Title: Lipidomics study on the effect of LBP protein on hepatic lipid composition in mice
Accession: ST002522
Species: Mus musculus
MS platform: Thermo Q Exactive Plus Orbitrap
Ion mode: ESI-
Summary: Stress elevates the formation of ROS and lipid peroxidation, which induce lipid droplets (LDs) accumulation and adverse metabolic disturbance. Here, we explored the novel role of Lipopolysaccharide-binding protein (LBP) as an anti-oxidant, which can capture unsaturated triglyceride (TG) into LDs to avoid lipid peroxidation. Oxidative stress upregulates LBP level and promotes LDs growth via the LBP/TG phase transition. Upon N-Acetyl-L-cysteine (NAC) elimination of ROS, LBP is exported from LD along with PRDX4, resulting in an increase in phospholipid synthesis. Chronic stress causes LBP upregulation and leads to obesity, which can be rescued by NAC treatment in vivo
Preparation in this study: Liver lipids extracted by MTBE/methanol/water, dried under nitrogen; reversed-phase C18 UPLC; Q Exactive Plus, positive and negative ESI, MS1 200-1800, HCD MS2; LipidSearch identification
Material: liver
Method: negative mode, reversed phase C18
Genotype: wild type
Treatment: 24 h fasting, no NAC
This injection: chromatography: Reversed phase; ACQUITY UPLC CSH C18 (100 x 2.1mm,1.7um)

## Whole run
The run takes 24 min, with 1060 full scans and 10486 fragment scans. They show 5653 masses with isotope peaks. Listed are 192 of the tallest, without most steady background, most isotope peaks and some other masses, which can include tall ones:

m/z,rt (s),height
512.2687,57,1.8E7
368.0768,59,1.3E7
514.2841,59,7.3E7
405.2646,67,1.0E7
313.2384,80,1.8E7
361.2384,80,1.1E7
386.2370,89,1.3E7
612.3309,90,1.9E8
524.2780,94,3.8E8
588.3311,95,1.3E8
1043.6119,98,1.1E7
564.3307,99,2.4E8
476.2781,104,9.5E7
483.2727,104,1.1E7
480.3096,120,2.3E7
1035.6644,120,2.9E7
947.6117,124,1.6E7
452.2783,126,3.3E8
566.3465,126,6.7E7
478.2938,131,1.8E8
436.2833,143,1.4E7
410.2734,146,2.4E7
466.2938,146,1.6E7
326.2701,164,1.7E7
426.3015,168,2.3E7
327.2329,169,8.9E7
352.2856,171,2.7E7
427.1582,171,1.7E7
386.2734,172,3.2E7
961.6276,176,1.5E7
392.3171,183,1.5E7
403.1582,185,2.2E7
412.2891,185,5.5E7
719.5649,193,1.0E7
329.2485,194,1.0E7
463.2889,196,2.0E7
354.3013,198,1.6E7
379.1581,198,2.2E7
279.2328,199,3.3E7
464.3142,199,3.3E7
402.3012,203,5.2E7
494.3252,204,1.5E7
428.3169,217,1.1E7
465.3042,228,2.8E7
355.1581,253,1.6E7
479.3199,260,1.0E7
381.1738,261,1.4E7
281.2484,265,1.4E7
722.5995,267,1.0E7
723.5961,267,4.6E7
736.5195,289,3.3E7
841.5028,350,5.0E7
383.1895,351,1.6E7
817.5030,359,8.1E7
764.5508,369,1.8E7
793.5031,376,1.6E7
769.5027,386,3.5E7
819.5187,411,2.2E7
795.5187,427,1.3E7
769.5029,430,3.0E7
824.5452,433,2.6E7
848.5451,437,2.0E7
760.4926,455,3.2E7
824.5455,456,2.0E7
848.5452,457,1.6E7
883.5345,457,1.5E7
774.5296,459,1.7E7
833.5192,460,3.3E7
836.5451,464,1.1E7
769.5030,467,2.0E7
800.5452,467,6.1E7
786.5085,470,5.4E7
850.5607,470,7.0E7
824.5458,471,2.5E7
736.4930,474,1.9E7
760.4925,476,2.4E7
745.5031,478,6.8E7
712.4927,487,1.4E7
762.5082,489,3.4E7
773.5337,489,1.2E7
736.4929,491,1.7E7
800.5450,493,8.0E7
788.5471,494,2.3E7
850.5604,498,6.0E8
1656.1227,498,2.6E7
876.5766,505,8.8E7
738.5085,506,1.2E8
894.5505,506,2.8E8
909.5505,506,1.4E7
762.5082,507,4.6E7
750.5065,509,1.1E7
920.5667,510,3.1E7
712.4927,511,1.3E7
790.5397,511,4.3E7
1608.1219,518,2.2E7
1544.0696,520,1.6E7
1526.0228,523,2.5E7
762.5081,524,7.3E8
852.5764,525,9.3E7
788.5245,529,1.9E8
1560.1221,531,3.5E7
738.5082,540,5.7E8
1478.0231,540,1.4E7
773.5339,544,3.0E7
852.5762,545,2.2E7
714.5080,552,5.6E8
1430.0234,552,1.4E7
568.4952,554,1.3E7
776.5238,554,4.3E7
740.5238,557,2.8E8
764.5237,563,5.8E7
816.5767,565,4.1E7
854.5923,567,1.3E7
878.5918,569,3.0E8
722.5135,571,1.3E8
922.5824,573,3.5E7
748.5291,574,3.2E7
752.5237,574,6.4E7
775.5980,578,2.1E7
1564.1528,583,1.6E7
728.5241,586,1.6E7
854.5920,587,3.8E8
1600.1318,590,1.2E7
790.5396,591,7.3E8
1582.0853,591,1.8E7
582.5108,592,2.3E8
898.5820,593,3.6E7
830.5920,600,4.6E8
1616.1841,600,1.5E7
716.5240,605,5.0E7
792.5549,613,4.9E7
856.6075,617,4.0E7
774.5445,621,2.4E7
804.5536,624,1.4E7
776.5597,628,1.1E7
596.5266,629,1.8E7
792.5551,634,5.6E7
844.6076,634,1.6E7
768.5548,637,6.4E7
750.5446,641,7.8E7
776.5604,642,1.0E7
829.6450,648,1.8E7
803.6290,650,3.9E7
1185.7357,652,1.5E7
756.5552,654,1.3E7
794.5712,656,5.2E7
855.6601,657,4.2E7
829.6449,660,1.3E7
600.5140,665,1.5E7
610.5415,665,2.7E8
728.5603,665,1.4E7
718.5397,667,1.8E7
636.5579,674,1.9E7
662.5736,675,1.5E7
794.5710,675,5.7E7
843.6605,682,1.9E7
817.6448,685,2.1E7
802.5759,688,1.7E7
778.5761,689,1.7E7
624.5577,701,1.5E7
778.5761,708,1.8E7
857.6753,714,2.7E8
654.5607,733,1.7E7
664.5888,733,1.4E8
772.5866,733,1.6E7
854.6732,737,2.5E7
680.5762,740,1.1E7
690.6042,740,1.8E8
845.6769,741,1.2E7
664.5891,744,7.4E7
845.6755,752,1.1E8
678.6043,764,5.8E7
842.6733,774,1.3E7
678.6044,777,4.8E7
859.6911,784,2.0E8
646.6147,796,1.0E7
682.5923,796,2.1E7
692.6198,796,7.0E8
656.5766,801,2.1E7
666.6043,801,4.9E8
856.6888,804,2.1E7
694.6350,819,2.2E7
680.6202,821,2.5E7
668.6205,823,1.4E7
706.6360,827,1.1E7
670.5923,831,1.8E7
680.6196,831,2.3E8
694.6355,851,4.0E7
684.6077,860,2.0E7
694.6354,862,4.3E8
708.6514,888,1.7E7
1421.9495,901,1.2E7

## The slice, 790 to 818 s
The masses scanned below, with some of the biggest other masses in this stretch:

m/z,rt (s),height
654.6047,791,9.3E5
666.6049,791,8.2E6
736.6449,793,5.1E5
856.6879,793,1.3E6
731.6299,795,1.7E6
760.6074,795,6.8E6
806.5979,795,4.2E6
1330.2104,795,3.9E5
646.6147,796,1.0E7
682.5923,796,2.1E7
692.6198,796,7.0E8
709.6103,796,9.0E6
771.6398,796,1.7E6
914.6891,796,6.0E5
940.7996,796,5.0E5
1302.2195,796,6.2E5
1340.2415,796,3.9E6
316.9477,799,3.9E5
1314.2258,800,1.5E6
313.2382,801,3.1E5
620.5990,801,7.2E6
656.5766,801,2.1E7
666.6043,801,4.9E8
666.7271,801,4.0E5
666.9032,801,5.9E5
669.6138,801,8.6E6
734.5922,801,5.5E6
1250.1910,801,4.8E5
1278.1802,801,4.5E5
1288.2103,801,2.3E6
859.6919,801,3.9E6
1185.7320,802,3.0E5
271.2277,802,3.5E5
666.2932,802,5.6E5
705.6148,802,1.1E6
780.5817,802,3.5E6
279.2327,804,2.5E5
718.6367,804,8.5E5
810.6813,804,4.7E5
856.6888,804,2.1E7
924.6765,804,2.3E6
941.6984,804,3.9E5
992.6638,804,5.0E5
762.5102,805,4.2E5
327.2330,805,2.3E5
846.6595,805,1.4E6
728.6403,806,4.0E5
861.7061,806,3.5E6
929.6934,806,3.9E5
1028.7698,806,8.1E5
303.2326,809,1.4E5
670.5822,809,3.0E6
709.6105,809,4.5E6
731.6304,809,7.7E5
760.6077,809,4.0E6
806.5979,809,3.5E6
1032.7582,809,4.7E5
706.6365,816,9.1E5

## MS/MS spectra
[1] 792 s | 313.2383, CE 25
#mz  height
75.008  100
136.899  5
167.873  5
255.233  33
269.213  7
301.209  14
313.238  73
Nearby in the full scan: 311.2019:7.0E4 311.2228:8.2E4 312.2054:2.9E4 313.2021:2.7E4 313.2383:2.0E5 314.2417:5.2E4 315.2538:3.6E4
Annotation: Likely formula C18H34O4 ([M-H]-, ion C18H33O4-).

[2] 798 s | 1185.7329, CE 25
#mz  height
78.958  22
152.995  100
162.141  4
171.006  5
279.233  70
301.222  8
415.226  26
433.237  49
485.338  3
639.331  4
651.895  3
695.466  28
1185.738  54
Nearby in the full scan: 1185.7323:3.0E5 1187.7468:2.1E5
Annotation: Likely formula C63H112O16P2 ([M-H]-, ion C63H111O16P2-). Class: Glycerophospholipids.
Ranked candidates for C63H112O16P2 [M-H]-: CCCCCC=CCC=CCCCCCCCC(=O)OCC(O)COP(=O)(O)OCC(O)COP(=O)(O)OCC(COC(=O)CCCCCCCC=CCC=CCCCCC)OC(=O)CCCCCCCC=CCC=CCCCCC, p=0.43; 1,2,2'-trilinoleoyl-,1'-monolysocardiolipin, CCCCCC=CCC=CCCCCCCCC(=O)OCC(COP(=O)(O)OCC(O)COP(=O)(O)OCC(CO)OC(=O)CCCCCCCC=CCC=CCCCCC)OC(=O)CCCCCCCC=CCC=CCCCCC, p=0.15; something else, p=0.42
Peak assignments: 1185.738 precursor; 695.466 C39H68O8P-; 433.237 C28H33O4-; 415.226 C21H36O6P-; 279.233 C18H31O2-; 171.006 C3H8O6P-; 152.995 C3H6O5P-

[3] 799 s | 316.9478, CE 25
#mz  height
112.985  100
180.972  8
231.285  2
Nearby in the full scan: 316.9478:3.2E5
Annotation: Reads as inorganic or metal-containing ion.

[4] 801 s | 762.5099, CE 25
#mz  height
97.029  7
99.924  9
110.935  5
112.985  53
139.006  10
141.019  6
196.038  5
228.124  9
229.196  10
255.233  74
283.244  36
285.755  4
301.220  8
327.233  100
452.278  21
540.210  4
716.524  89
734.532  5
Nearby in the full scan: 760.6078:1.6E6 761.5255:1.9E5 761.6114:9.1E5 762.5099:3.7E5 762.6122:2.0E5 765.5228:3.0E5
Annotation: Level 3: PE 16:0_22:6 | C43H74NO8P | [M-H]-. Double-bond positions are not determined.
Peak assignments: 452.278 C21H43NO7P-; 327.233 C22H31O2-; 255.233 C16H31O2-; 229.196 C17H25-; 228.124 C11H18NO4-; 196.038 C5H11NO5P-; 141.019 C6H5O4-; 97.029 C5H5O2-

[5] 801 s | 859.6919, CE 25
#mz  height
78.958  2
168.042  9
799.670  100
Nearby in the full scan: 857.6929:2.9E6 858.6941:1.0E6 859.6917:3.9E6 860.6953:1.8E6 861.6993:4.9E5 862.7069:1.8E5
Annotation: Fragments are those of a sphingomyelin. Mass fits SM 42:1;O2, C47H95N2O6P, as [M+HCOO]-. Sum composition; the individual chains are not resolved.
Peak assignments: 799.670 C46H92N2O6P-; 168.042 C4H11NO4P-

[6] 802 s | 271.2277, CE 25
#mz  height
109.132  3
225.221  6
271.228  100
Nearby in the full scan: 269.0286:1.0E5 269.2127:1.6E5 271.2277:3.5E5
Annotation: Composition C16H31O3-; not identified further. A better scan would help confirm this.

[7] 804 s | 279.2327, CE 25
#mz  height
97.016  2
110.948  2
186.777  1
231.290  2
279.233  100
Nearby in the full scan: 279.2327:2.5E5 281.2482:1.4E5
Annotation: Composition C18H31O2-; not identified further. Possibly formed in the source.

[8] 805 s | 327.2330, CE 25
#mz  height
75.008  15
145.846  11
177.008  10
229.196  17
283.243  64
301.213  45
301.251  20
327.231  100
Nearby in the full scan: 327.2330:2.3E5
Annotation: Ion formula probably C22H31O2-. A better scan would help confirm this.

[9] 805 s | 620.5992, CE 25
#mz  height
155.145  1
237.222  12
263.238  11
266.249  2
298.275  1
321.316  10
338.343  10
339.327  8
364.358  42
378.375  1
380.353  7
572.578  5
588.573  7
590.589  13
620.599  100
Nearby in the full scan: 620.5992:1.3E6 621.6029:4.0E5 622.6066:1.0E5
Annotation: Level 3: C40H79NO3 | [M-H]- | Cer 40:1;O2 or isomer. Only the total of carbons and double bonds is known. Compound class: ceramide.
Peak assignments: 620.599 precursor; 590.589 C39H76NO2-; 588.573 C39H74NO2-; 572.578 C39H74NO-; 380.353 C24H46NO2-; 364.358 C24H46NO-; 339.327 C22H43O2-; 338.343 C22H44NO-; 321.316 C22H41O-; 298.275 C18H36NO2-; 263.238 C18H31O-; 237.222 C16H29O-

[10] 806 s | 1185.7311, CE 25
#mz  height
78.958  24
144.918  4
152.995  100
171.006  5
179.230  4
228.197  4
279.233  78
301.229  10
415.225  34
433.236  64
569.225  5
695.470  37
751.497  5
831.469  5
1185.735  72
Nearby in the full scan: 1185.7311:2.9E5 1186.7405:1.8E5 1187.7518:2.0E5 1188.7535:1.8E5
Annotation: Likely formula C63H112O16P2 ([M-H]-, ion C63H111O16P2-). Class: Glycerophospholipids.
Ranked candidates for C63H112O16P2 [M-H]-: CCCCCC=CCC=CCCCCCCCC(=O)OCC(O)COP(=O)(O)OCC(O)COP(=O)(O)OCC(COC(=O)CCCCCCCC=CCC=CCCCCC)OC(=O)CCCCCCCC=CCC=CCCCCC, p=0.43; 1,2,2'-trilinoleoyl-,1'-monolysocardiolipin, CCCCCC=CCC=CCCCCCCCC(=O)OCC(COP(=O)(O)OCC(O)COP(=O)(O)OCC(CO)OC(=O)CCCCCCCC=CCC=CCCCCC)OC(=O)CCCCCCCC=CCC=CCCCCC, p=0.15; something else, p=0.42
Peak assignments: 1185.735 precursor; 433.236 C21H38O7P-; 415.225 C21H36O6P-; 279.233 C18H31O2-; 171.006 C3H8O6P-; 152.995 C3H6O5P-

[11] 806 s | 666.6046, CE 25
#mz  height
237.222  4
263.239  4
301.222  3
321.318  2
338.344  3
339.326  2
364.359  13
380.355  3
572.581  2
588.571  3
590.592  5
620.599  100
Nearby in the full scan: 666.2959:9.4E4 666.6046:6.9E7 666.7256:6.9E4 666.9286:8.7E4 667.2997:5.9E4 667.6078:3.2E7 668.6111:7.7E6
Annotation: Elutes with scan 9, and together they fit one molecule, C40H79NO3, as [M-H]- there and [M+HCOO]- here. That would make the ion C41H80NO5-.
Peak assignments: 620.599 C40H78NO3-; 364.359 C24H46NO-; 263.239 C18H31O-

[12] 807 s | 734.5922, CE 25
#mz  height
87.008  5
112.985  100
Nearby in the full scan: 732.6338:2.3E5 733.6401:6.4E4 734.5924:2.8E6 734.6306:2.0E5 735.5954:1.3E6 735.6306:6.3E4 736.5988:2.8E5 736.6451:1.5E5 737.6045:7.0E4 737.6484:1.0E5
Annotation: Appears at about the same time as scan 9, and together they fit one molecule, C40H79NO3, as [M-H]- there and [M+CF3COO]- here. Without that clue: Composition C42H81NNaO7-; not identified further. This ion alone may not settle the call.
Peak assignments: 112.985 C2H2NaO4-

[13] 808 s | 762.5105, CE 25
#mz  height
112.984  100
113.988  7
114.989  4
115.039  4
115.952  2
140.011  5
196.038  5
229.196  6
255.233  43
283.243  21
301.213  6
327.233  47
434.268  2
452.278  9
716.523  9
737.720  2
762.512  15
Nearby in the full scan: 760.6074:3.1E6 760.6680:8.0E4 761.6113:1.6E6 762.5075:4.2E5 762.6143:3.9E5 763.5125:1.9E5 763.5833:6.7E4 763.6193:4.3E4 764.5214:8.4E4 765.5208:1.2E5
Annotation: [M-H]- of PE 16:0_22:6, C43H74NO8P (rule-based lipid annotation).
Peak assignments: 762.512 precursor; 452.278 C21H43NO7P-; 327.233 C22H31O2-; 283.243 C21H31-; 255.233 C16H31O2-; 229.196 C17H25-; 196.038 C5H11NO5P-

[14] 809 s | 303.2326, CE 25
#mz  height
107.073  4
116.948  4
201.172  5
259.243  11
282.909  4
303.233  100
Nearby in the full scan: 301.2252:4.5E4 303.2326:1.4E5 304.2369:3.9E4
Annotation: Ion formula probably C20H31O2-. A better scan would help confirm this.

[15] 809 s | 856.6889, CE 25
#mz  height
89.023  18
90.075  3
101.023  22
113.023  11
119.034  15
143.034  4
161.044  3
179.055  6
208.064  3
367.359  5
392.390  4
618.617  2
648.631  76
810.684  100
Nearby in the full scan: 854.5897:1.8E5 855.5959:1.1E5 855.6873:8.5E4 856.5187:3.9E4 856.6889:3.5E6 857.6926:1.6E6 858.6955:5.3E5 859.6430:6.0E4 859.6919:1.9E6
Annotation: Composition C49H94NO10-; not identified further.
Peak assignments: 810.684 C48H92NO8-; 648.631 C42H82NO3-; 367.359 C24H47O2-; 179.055 C6H11O6-; 119.034 C4H7O4-; 113.023 C5H5O3-; 101.023 C4H5O3-

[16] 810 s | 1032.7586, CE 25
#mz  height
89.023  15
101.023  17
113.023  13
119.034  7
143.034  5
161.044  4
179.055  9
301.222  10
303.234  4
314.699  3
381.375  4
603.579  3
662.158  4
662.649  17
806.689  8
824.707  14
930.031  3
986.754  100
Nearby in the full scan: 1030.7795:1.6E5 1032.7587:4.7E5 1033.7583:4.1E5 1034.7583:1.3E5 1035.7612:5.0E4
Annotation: Composition C56H106NO15-; not identified further.

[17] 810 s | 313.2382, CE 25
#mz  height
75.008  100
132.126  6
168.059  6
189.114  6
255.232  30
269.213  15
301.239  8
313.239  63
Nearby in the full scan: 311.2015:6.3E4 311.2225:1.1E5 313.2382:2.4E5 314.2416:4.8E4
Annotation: Likely formula C18H34O4 ([M-H]-, ion C18H33O4-).

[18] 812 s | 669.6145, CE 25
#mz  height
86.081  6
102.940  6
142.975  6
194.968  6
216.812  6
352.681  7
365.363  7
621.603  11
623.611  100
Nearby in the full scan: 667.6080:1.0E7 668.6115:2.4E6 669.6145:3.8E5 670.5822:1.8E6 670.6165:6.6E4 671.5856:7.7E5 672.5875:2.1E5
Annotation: Reads as inorganic or metal-containing ion.

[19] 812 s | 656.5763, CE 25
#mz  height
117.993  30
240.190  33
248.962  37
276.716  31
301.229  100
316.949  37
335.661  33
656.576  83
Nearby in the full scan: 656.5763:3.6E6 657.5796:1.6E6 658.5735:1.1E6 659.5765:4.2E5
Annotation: Elutes with scan 9, and the two masses fit one molecule, C40H79NO3, as [M-H]- there and [M+Cl]- here. The ion is then C40H79ClNO3-.

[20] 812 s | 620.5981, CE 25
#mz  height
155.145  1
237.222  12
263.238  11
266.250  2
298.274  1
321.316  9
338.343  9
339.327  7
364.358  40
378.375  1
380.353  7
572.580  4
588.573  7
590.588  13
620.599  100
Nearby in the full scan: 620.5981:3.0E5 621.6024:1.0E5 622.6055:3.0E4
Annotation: [M-H]- of C40H79NO3. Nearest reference: Cer 40:1;O2; the fit is partial. Sum composition; the individual chains are not resolved. (ceramide).
Peak assignments: 620.599 precursor; 590.588 C39H76NO2-; 588.573 C39H74NO2-; 380.353 C24H46NO2-; 364.358 C24H46NO-; 339.327 C22H43O2-; 338.343 C22H44NO-; 321.316 C22H41O-; 298.274 C18H36NO2-; 263.238 C18H31O-; 237.222 C16H29O-

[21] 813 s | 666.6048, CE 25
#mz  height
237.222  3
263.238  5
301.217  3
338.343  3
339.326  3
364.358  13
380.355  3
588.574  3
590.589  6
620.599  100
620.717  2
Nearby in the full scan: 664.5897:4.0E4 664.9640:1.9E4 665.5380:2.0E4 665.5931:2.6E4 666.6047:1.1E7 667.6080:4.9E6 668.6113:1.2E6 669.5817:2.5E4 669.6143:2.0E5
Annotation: Appears at about the same time as scan 9, and the two masses fit one molecule, C40H79NO3, as [M-H]- there and [M+HCOO]- here. The ion is then C41H80NO5-.
Peak assignments: 620.599 C40H78NO3-; 590.589 C39H76NO2-; 364.358 C24H46NO-; 263.238 C18H31O-

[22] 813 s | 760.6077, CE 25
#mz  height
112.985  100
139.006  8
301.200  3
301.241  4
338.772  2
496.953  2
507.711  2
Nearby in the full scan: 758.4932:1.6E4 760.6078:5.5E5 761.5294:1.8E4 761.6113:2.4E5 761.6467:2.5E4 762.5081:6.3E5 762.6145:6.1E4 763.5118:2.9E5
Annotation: Composition C44H81F3NO5-; not identified further. This ion alone may not settle the call.
Peak assignments: 112.985 C2F3O2-

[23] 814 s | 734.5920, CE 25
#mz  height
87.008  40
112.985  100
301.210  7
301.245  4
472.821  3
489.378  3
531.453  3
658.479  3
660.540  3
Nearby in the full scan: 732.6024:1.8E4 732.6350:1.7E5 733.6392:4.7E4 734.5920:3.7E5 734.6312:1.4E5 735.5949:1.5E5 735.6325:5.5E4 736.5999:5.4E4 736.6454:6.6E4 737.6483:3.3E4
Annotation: Comes out with scan 9, and together they fit one molecule, C40H79NO3, as [M-H]- there and [M+CF3COO]- here. From this scan alone: Ion formula probably C42H81NNaO7-. This ion alone may not settle the call.
Peak assignments: 112.985 C2H2NaO4-

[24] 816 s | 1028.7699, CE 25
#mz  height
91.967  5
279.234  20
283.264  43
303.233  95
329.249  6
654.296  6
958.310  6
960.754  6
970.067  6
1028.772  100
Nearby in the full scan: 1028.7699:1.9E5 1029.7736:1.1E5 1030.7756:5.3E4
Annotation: Likely formula C61H108NO9P ([M-H]-, ion C61H107NO9P-). Class: Glycerophospholipids.
Ranked candidates for C61H108NO9P [M-H]-: CCC=CCC=CCC=CCC=CCCCCCCC(=O)OC(COC(=O)CCCCCCCCCCCCCCCCC)COP(=O)(O)OCCNC(=O)CCCCCCCC=CCC=CCCCCC, p=0.28; CCCCCC=CCC=CCC=CCC=CCCCC(=O)OCC(COP(=O)(O)OCCNC(=O)CCCCCCCCCCCCCCCCC)OC(=O)CCCCCCCC=CCC=CCCCCC, p=0.23; something else, p=0.49
Peak assignments: 1028.772 precursor; 303.233 C20H31O2-; 283.264 C18H35O2-

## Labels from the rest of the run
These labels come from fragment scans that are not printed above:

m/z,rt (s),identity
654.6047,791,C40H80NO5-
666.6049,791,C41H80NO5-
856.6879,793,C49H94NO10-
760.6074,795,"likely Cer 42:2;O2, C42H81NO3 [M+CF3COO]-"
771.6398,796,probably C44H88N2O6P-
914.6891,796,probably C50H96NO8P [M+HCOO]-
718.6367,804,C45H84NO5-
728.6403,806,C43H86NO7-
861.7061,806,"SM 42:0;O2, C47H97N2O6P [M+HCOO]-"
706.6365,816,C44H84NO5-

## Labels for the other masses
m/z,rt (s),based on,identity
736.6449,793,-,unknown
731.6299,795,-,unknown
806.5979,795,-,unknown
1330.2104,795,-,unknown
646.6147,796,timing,probably [M-H]- of the molecule that gives 760.6074 (likely Cer 42:2;O2)
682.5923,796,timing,probably [M+Cl]- of the molecule that gives 760.6074 (likely Cer 42:2;O2)
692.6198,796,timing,probably [M+HCOO]- of the molecule that gives 760.6074 (likely Cer 42:2;O2)
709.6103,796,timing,probably [M+NO3]- of the molecule that gives 760.6074 (likely Cer 42:2;O2)
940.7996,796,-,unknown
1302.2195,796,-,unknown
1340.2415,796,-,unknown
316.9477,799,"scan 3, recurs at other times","probably an inorganic or metal-containing ion (perhaps background, or a peak's tail)"
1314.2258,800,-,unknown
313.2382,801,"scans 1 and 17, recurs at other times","probably C18H34O4 [M-H]- (perhaps background, or a peak's tail)"
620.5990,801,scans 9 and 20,"tentatively Cer 40:1;O2 or an isomer, C40H79NO3 [M-H]-"
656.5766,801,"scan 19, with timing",probably [M+Cl]- of the molecule that gives 620.5990 (tentatively Cer 40:1;O2 or an isomer)
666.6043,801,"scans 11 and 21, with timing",probably [M+HCOO]- of the molecule that gives 620.5990 (tentatively Cer 40:1;O2 or an isomer)
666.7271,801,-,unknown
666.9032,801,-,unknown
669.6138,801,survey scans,probably an isotope peak of 666.6043
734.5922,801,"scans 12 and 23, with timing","probably C42H81NNaO7-, though it may just be [M+CF3COO]- of the molecule that gives 620.5990 (tentatively Cer 40:1;O2 or an isomer)"
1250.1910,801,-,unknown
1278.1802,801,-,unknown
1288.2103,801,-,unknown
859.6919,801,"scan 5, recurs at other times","SM 42:1;O2, C47H95N2O6P [M+HCOO]- (perhaps background, or a peak's tail)"
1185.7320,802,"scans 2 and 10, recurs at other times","probably C63H112O16P2 [M-H]- (perhaps background, or a peak's tail)"
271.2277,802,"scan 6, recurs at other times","probably C16H31O3- (perhaps background, or a peak's tail)"
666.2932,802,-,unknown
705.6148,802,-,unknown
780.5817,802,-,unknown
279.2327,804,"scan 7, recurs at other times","probably C18H31O2- (perhaps background, or a peak's tail)"
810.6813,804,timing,probably [M-H]- of the molecule that gives 856.6888 (C48H93NO8)
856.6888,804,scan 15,"C49H94NO10-, which with 810.6813, 846.6595 and 924.6765 fits [M+HCOO]- of C48H93NO8"
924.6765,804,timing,probably [M+HCOO+HCOONa]- of the molecule that gives 856.6888 (C48H93NO8)
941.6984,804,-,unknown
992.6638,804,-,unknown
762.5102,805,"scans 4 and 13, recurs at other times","PE 16:0_22:6, C43H74NO8P [M-H]- (perhaps background, or a peak's tail)"
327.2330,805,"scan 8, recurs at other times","tentatively C22H31O2- (perhaps background, or a peak's tail)"
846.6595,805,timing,probably [M+Cl]- of the molecule that gives 856.6888 (C48H93NO8)
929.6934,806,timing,probably [M+HCOO+HCOONa]- of the molecule that gives 861.7061 (SM 42:0;O2)
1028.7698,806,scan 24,probably C61H108NO9P [M-H]-
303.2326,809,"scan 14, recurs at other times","tentatively C20H31O2- (perhaps background, or a peak's tail)"
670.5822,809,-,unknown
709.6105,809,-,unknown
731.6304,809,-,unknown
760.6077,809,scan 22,probably C44H81F3NO5-
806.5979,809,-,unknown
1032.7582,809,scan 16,probably C56H106NO15-

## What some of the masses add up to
- At 795 s, 5 masses probably come from one molecule, likely Cer 42:2;O2 (C42H81NO3): 760.6074 [M+CF3COO]-, 646.6147 [M-H]-, 692.6198 [M+HCOO]-, 682.5923 [M+Cl]- and 709.6103 [M+NO3]-.
- At 801 s, 3 masses probably come from one molecule, tentatively Cer 40:1;O2 or an isomer (C40H79NO3): 620.5990 [M-H]-, 666.6043 [M+HCOO]- and 656.5766 [M+Cl]-.
- At 804 s, 4 masses probably come from one molecule, C48H93NO8: 856.6888 [M+HCOO]-, 810.6813 [M-H]-, 846.6595 [M+Cl]- and 924.6765 [M+HCOO+HCOONa]-.
- At 806 s, 2 masses probably come from one molecule, SM 42:0;O2 (C47H97N2O6P): 861.7061 [M+HCOO]- and 929.6934 [M+HCOO+HCOONa]-.